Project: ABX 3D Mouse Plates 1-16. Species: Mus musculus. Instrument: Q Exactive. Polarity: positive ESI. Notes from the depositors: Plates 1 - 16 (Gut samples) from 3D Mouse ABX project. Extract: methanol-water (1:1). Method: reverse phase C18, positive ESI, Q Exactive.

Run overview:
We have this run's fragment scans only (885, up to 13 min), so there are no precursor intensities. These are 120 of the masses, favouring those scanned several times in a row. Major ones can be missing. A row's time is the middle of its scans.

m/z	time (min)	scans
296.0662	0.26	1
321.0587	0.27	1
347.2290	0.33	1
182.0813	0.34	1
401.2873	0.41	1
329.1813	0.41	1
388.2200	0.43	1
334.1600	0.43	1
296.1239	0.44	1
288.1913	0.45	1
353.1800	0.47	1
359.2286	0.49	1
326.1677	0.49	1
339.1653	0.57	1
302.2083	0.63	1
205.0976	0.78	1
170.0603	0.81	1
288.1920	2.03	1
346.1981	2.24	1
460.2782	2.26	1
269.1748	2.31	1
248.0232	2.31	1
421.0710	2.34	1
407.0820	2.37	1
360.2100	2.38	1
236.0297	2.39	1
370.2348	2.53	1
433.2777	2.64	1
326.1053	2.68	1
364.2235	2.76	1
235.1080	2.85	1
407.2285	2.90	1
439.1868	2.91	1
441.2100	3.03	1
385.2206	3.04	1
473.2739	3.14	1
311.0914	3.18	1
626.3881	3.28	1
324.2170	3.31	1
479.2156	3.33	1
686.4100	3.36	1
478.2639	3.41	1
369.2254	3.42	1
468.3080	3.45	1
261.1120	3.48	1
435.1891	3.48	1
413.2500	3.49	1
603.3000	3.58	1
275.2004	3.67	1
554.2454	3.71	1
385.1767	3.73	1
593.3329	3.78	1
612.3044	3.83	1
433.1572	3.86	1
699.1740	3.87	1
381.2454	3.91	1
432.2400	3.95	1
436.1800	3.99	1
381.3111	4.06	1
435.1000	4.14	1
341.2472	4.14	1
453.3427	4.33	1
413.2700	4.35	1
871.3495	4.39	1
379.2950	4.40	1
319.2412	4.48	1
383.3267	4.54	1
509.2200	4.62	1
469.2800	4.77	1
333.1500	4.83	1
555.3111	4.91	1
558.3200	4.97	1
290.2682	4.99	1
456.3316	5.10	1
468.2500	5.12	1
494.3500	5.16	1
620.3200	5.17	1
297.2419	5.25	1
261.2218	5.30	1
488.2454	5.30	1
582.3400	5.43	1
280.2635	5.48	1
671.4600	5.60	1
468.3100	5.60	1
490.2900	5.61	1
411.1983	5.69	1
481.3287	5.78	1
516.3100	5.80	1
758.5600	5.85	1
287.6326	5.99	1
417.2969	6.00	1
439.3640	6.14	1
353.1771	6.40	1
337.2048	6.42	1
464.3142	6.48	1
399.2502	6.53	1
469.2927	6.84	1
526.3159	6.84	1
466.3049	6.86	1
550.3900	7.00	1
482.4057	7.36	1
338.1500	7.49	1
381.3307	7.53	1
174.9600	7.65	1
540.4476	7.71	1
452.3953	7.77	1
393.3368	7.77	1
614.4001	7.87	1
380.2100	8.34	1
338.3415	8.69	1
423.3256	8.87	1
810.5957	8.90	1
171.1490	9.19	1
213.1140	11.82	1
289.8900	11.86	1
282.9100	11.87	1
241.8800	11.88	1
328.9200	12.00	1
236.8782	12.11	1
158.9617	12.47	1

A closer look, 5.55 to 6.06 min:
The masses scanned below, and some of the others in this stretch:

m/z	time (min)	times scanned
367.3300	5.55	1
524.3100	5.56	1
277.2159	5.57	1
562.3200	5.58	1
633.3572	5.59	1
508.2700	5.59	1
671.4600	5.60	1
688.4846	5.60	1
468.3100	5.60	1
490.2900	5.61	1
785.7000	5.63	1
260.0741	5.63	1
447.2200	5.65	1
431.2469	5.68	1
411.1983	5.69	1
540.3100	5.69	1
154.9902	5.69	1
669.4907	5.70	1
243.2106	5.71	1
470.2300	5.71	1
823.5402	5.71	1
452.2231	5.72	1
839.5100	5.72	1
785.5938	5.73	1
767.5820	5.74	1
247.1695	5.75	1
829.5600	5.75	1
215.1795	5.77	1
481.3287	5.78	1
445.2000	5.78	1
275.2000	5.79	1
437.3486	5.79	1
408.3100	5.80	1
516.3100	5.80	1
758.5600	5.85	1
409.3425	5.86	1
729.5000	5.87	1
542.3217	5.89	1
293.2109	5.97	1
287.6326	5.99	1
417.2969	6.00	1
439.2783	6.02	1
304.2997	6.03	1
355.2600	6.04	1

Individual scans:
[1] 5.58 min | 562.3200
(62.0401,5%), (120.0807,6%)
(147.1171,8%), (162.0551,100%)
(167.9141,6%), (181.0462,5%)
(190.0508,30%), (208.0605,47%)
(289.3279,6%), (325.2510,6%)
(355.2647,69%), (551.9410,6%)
Low-mass fragments fit 147.1171 C11H15+, 120.0807 C8H10N+.

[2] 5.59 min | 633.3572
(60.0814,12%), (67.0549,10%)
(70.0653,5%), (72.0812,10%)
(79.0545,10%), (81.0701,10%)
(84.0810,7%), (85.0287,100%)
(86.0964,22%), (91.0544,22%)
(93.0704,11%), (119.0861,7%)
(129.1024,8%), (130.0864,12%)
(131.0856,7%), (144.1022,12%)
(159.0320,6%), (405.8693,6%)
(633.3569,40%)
Low-mass fragments fit 144.1022 C7H14NO2+, 131.0856 C10H11+, 130.0864 C6H12NO2+, 129.1024 C6H13N2O+, 119.0861 C9H11+, 93.0704 C7H9+, 91.0544 C7H7+, 86.0964 C5H12N+, 85.0287 C4H5O2+, 84.0810 C5H10N+, 81.0701 C6H9+, 79.0545 C6H7+, 72.0812 C4H10N+, 70.0653 C4H8N+, 67.0549 C5H7+, 60.0814 C3H10N+. Commonly read as 91.0544 (benzyl or tropylium), 86.0964 (leucine or isoleucine immonium), 85.0287 (the acylcarnitine marker), though other structures fit. Ranked ion formulas (unconfirmed): C34H53N2O7S+ 0.25.

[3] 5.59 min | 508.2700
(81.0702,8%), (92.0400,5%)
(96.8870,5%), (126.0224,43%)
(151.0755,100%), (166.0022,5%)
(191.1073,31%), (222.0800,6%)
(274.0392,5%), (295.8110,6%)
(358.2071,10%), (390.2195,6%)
Ion formula probably C27H42NO6S+. A better scan would help confirm this. Estimated probability 0.56.
Structure candidates for C27H41NO6S [M+H]+, most likely first: CC(=CCCC1(C)CCc2cc(O)c(C)c(C)c2O1)CCC=C(C)CCC(=O)NCCS(=O)(=O)O (in silico) 11%; other 89%
Annotated peaks: m/z 81.0702 C6H9+; m/z 126.0224 C2H8NO3S+; m/z 151.0755 C9H11O2+; m/z 191.1073 C12H15O2+; m/z 222.0800 C8H16NO4S+; m/z 274.0392 C10H12NO6S+; m/z 358.2071 C18H32NO4S+

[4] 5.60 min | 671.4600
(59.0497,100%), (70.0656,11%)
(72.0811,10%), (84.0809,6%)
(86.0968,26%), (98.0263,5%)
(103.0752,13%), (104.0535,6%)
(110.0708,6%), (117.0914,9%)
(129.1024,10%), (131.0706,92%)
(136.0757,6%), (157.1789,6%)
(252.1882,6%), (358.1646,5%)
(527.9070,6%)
Low-mass fragments fit 131.0706 C6H11O3+, 129.1024 C6H13N2O+, 117.0914 C6H13O2+, 110.0708 C5H8N3+, 86.0968 C5H12N+, 84.0809 C5H10N+, 72.0811 C4H10N+, 70.0656 C4H8N+, 59.0497 C3H7O+. Commonly read as 86.0968 (leucine or isoleucine immonium), though other structures fit. Ranked ion formulas (unconfirmed): C34H63N4O9+ 0.13.

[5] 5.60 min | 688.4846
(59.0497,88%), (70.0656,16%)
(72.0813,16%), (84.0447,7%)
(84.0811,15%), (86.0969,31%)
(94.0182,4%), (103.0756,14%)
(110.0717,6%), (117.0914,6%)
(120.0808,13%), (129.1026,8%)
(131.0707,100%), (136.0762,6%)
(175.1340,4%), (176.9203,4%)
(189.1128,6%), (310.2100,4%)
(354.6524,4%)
Composition C33H70NO13+; not identified further. A better scan would help confirm this. Estimated probability 0.94.
Annotated peaks: m/z 59.0497 C3H7O+; m/z 103.0756 C5H11O2+; m/z 117.0914 C6H13O2+; m/z 131.0707 C6H11O3+; m/z 175.1340 C9H19O3+; m/z 189.1128 C9H17O4+

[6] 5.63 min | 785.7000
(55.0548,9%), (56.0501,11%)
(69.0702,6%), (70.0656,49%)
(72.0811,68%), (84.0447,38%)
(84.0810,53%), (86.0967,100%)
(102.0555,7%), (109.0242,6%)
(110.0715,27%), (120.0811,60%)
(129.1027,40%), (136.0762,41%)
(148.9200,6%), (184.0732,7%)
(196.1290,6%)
Low-mass fragments fit 136.0762 C8H10NO+, 129.1027 C6H13N2O+, 120.0811 C8H10N+, 110.0715 C5H8N3+, 102.0555 C4H8NO2+, 86.0967 C5H12N+, 84.0810 C5H10N+, 84.0447 C4H6NO+, 72.0811 C4H10N+, 70.0656 C4H8N+, 69.0702 C5H9+, 56.0501 C3H6N+, 55.0548 C4H7+. Commonly read as 136.0762 (tyrosine immonium), 120.0811 (phenylalanine immonium), 110.0715 (histidine immonium), though other structures fit.

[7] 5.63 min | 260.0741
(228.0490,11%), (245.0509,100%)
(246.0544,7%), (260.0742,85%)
Ion formula probably C14H14NO2S+. Estimated probability 0.53.
Annotated peaks: m/z 228.0490 C13H10NOS+ (loss of CH4O); m/z 245.0509 C13H11NO2S+•; m/z 260.0742 C14H14NO2S+ (precursor)

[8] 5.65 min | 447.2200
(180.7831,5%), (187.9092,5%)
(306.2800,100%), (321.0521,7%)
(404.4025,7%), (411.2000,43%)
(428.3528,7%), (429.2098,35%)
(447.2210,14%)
Ion formula probably C26H28FN4O2+. A better scan would help confirm this. Some main peaks are unassigned, so the spectrum may be mixed.

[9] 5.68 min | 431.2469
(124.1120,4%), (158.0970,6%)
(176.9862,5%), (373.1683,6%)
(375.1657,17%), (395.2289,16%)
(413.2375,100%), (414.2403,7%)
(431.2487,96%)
Ion formula probably C28H32FN2O+. A better scan would help confirm this. Estimated probability 0.78.
Annotated peaks: m/z 124.1120 C8H14N+; m/z 413.2375 C28H30FN2+ (loss of H2O); m/z 431.2487 C28H32FN2O+ (precursor)

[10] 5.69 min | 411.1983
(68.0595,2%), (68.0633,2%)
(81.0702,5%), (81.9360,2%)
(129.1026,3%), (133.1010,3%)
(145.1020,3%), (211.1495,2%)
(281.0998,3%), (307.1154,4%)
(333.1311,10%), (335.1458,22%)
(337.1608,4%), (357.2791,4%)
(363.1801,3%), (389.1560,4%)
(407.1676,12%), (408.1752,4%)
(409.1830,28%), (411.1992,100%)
Low-mass fragments fit 145.1020 C11H13+, 133.1010 C10H13+, 129.1026 C6H13N2O+, 81.0702 C6H9+.

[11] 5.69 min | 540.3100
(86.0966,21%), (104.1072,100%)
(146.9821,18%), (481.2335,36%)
Low-mass fragments fit 104.1072 C5H14NO+, 86.0966 C5H12N+. Commonly read as 104.1072 (choline), 86.0966 (leucine or isoleucine immonium), though other structures fit.

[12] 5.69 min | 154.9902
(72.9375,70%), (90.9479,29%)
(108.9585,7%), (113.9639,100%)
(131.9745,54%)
Likely inorganic or metal-containing ion. Estimated probability 0.80.

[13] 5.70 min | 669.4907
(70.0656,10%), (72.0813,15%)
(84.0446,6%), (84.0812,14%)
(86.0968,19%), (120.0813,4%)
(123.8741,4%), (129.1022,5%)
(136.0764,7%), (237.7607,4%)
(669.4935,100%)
Low-mass fragments fit 136.0764 C8H10NO+, 120.0813 C8H10N+, 86.0968 C5H12N+, 84.0812 C5H10N+, 84.0446 C4H6NO+, 72.0813 C4H10N+, 70.0656 C4H8N+. Commonly read as 136.0764 (tyrosine immonium), 120.0813 (phenylalanine immonium), 86.0968 (leucine or isoleucine immonium), though other structures fit.

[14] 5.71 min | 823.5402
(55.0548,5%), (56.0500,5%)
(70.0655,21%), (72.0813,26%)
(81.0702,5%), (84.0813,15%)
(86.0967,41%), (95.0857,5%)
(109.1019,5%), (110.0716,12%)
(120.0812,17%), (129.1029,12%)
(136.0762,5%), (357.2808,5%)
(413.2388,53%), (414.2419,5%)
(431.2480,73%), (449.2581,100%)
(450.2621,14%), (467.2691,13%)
Low-mass fragments fit 136.0762 C8H10NO+, 129.1029 C6H13N2O+, 120.0812 C8H10N+, 95.0857 C7H11+, 86.0967 C5H12N+, 84.0813 C5H10N+, 81.0702 C6H9+, 72.0813 C4H10N+, 70.0655 C4H8N+, 56.0500 C3H6N+. Commonly read as 120.0812 (phenylalanine immonium), 86.0967 (leucine or isoleucine immonium), 84.0813 (lysine or pipecolate immonium), though other structures fit.

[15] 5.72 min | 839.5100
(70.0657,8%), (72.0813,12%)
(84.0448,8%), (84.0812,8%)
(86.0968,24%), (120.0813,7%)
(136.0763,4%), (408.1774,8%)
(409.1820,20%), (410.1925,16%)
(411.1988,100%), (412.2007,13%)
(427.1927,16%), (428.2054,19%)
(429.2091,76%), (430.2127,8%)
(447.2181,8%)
Low-mass fragments fit 120.0813 C8H10N+, 86.0968 C5H12N+, 84.0812 C5H10N+, 84.0448 C4H6NO+, 72.0813 C4H10N+, 70.0657 C4H8N+. Commonly read as 86.0968 (leucine or isoleucine immonium), though other structures fit.

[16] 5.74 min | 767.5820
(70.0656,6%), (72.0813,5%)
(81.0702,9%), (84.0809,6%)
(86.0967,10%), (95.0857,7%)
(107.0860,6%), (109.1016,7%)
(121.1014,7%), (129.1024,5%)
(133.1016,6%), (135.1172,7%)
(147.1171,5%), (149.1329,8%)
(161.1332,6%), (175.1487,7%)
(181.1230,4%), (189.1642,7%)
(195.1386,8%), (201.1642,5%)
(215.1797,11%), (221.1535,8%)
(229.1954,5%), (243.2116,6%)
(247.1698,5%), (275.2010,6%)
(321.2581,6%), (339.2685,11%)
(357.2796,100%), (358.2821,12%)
Low-mass fragments fit 161.1332 C12H17+, 149.1329 C11H17+, 135.1172 C10H15+, 133.1016 C10H13+, 121.1014 C9H13+, 109.1016 C8H13+, 107.0860 C8H11+, 95.0857 C7H11+, 86.0967 C5H12N+, 84.0809 C5H10N+, 81.0702 C6H9+, 70.0656 C4H8N+.

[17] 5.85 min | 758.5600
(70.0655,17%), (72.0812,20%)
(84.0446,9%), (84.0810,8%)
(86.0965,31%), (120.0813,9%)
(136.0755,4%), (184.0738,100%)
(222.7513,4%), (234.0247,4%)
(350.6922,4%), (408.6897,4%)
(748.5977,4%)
Low-mass fragments fit 120.0813 C8H10N+, 86.0965 C5H12N+, 84.0810 C5H10N+, 84.0446 C4H6NO+, 72.0812 C4H10N+, 70.0655 C4H8N+. Commonly read as 70.0655 (proline immonium), though other structures fit. Ranked ion formulas (unconfirmed): C45H76NO8+ 0.17; C42H80NO8S+ 0.08.

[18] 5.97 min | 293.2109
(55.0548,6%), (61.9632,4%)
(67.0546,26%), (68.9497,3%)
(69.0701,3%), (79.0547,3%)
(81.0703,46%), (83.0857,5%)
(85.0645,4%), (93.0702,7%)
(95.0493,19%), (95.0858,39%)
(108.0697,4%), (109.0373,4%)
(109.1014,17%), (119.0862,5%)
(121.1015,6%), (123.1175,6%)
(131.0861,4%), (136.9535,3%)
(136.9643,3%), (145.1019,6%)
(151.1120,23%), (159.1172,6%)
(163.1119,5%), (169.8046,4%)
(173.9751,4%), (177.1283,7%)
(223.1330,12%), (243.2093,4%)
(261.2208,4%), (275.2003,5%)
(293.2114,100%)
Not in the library, but it fragments like FA 18:3 offset by +13.9793 = +O -H2. (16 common, 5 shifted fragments) Formula C18H28O3, [M+H]+. Treat the relationship as a lead only.
Annotated peaks: m/z 55.0548 C4H7+; m/z 67.0546 C5H7+; m/z 69.0701 C5H9+; m/z 79.0547 C6H7+; m/z 81.0703 C6H9+; m/z 83.0857 C6H11+; m/z 93.0702 C7H9+; m/z 95.0493 C6H7O+; m/z 95.0858 C7H11+; m/z 109.1014 C8H13+; m/z 119.0862 C9H11+; m/z 121.1015 C9H13+; m/z 123.1175 C9H15+; m/z 131.0861 C10H11+; m/z 145.1019 C11H13+; m/z 151.1120 C10H15O+; m/z 159.1172 C12H15+; m/z 163.1119 C11H15O+; m/z 177.1283 C12H17O+; m/z 223.1330 C13H19O3+ (loss of C5H10); m/z 275.2003 C18H27O2+ (loss of H2O); m/z 293.2114 C18H29O3+ (precursor)

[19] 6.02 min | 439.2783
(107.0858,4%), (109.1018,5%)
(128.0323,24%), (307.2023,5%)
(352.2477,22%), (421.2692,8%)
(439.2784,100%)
Ion C21H40N2NaO6+, likely [M+Na]+ of C21H40N2O6; structure open. Estimated probability 0.96.
Structure candidates for C21H40N2O6 [M+Na]+, most likely first: CCCCCCCCCCCCCC(O)CC(=O)NCC(=O)NC(CO)C(=O)O (in silico) 7%; CC(C)CCCCCCCCCCC(O)CC(=O)NCC(=O)NC(CO)C(=O)O (in silico) 5%; other 88%
Annotated peaks: m/z 107.0858 C8H11+; m/z 109.1018 C8H13+; m/z 128.0323 C3H7NNaO3+; m/z 421.2692 C21H38N2NaO5+ (loss of H2O); m/z 439.2784 C21H40N2NaO6+ (precursor)

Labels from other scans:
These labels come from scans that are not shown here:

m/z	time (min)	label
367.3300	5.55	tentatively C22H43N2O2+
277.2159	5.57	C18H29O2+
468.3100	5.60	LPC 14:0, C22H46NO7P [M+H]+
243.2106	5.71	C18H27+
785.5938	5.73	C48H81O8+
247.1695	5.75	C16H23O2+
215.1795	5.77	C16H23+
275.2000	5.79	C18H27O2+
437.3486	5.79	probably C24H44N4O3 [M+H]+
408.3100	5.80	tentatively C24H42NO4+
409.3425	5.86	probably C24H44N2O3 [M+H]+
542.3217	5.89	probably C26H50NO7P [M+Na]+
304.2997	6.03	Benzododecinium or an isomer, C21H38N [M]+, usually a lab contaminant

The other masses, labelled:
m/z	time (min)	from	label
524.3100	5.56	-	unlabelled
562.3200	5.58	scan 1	unlabelled
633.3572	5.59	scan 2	unlabelled
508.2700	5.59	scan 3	tentatively C27H42NO6S+
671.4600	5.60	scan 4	unlabelled
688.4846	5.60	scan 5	probably C33H70NO13+
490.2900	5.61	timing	probably [M+Na]+ of the molecule that gives 468.3100 (LPC 14:0)
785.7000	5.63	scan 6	unlabelled
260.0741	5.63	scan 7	tentatively C14H14NO2S+
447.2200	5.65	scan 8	tentatively C26H28FN4O2+ (the spectrum may be mixed)
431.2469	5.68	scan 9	tentatively C28H32FN2O+
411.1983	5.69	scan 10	unlabelled
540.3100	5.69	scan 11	unlabelled
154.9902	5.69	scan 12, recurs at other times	probably an inorganic or metal-containing ion (perhaps background, or a peak's tail)
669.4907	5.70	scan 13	unlabelled
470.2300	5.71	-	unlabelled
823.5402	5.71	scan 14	unlabelled
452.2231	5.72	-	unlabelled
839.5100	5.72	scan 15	unlabelled
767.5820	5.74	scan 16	unlabelled
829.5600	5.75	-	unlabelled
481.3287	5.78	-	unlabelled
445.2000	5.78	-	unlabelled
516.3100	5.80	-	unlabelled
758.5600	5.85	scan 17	unlabelled
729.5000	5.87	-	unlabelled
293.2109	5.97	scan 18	probably C18H28O3 [M+H]+
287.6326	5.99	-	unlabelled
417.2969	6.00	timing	probably [M+H]+ of the molecule that gives 439.2783 (C21H40N2O6)
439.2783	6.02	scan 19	probably C21H40N2O6 [M+Na]+
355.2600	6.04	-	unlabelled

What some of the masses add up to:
- At 5.60 min, 2 masses probably come from one molecule, LPC 14:0 (C22H46NO7P): 468.3100 [M+H]+ and 490.2900 [M+Na]+.
- At 6.02 min, 2 masses probably come from one molecule, C21H40N2O6: 439.2783 [M+Na]+ and 417.2969 [M+H]+.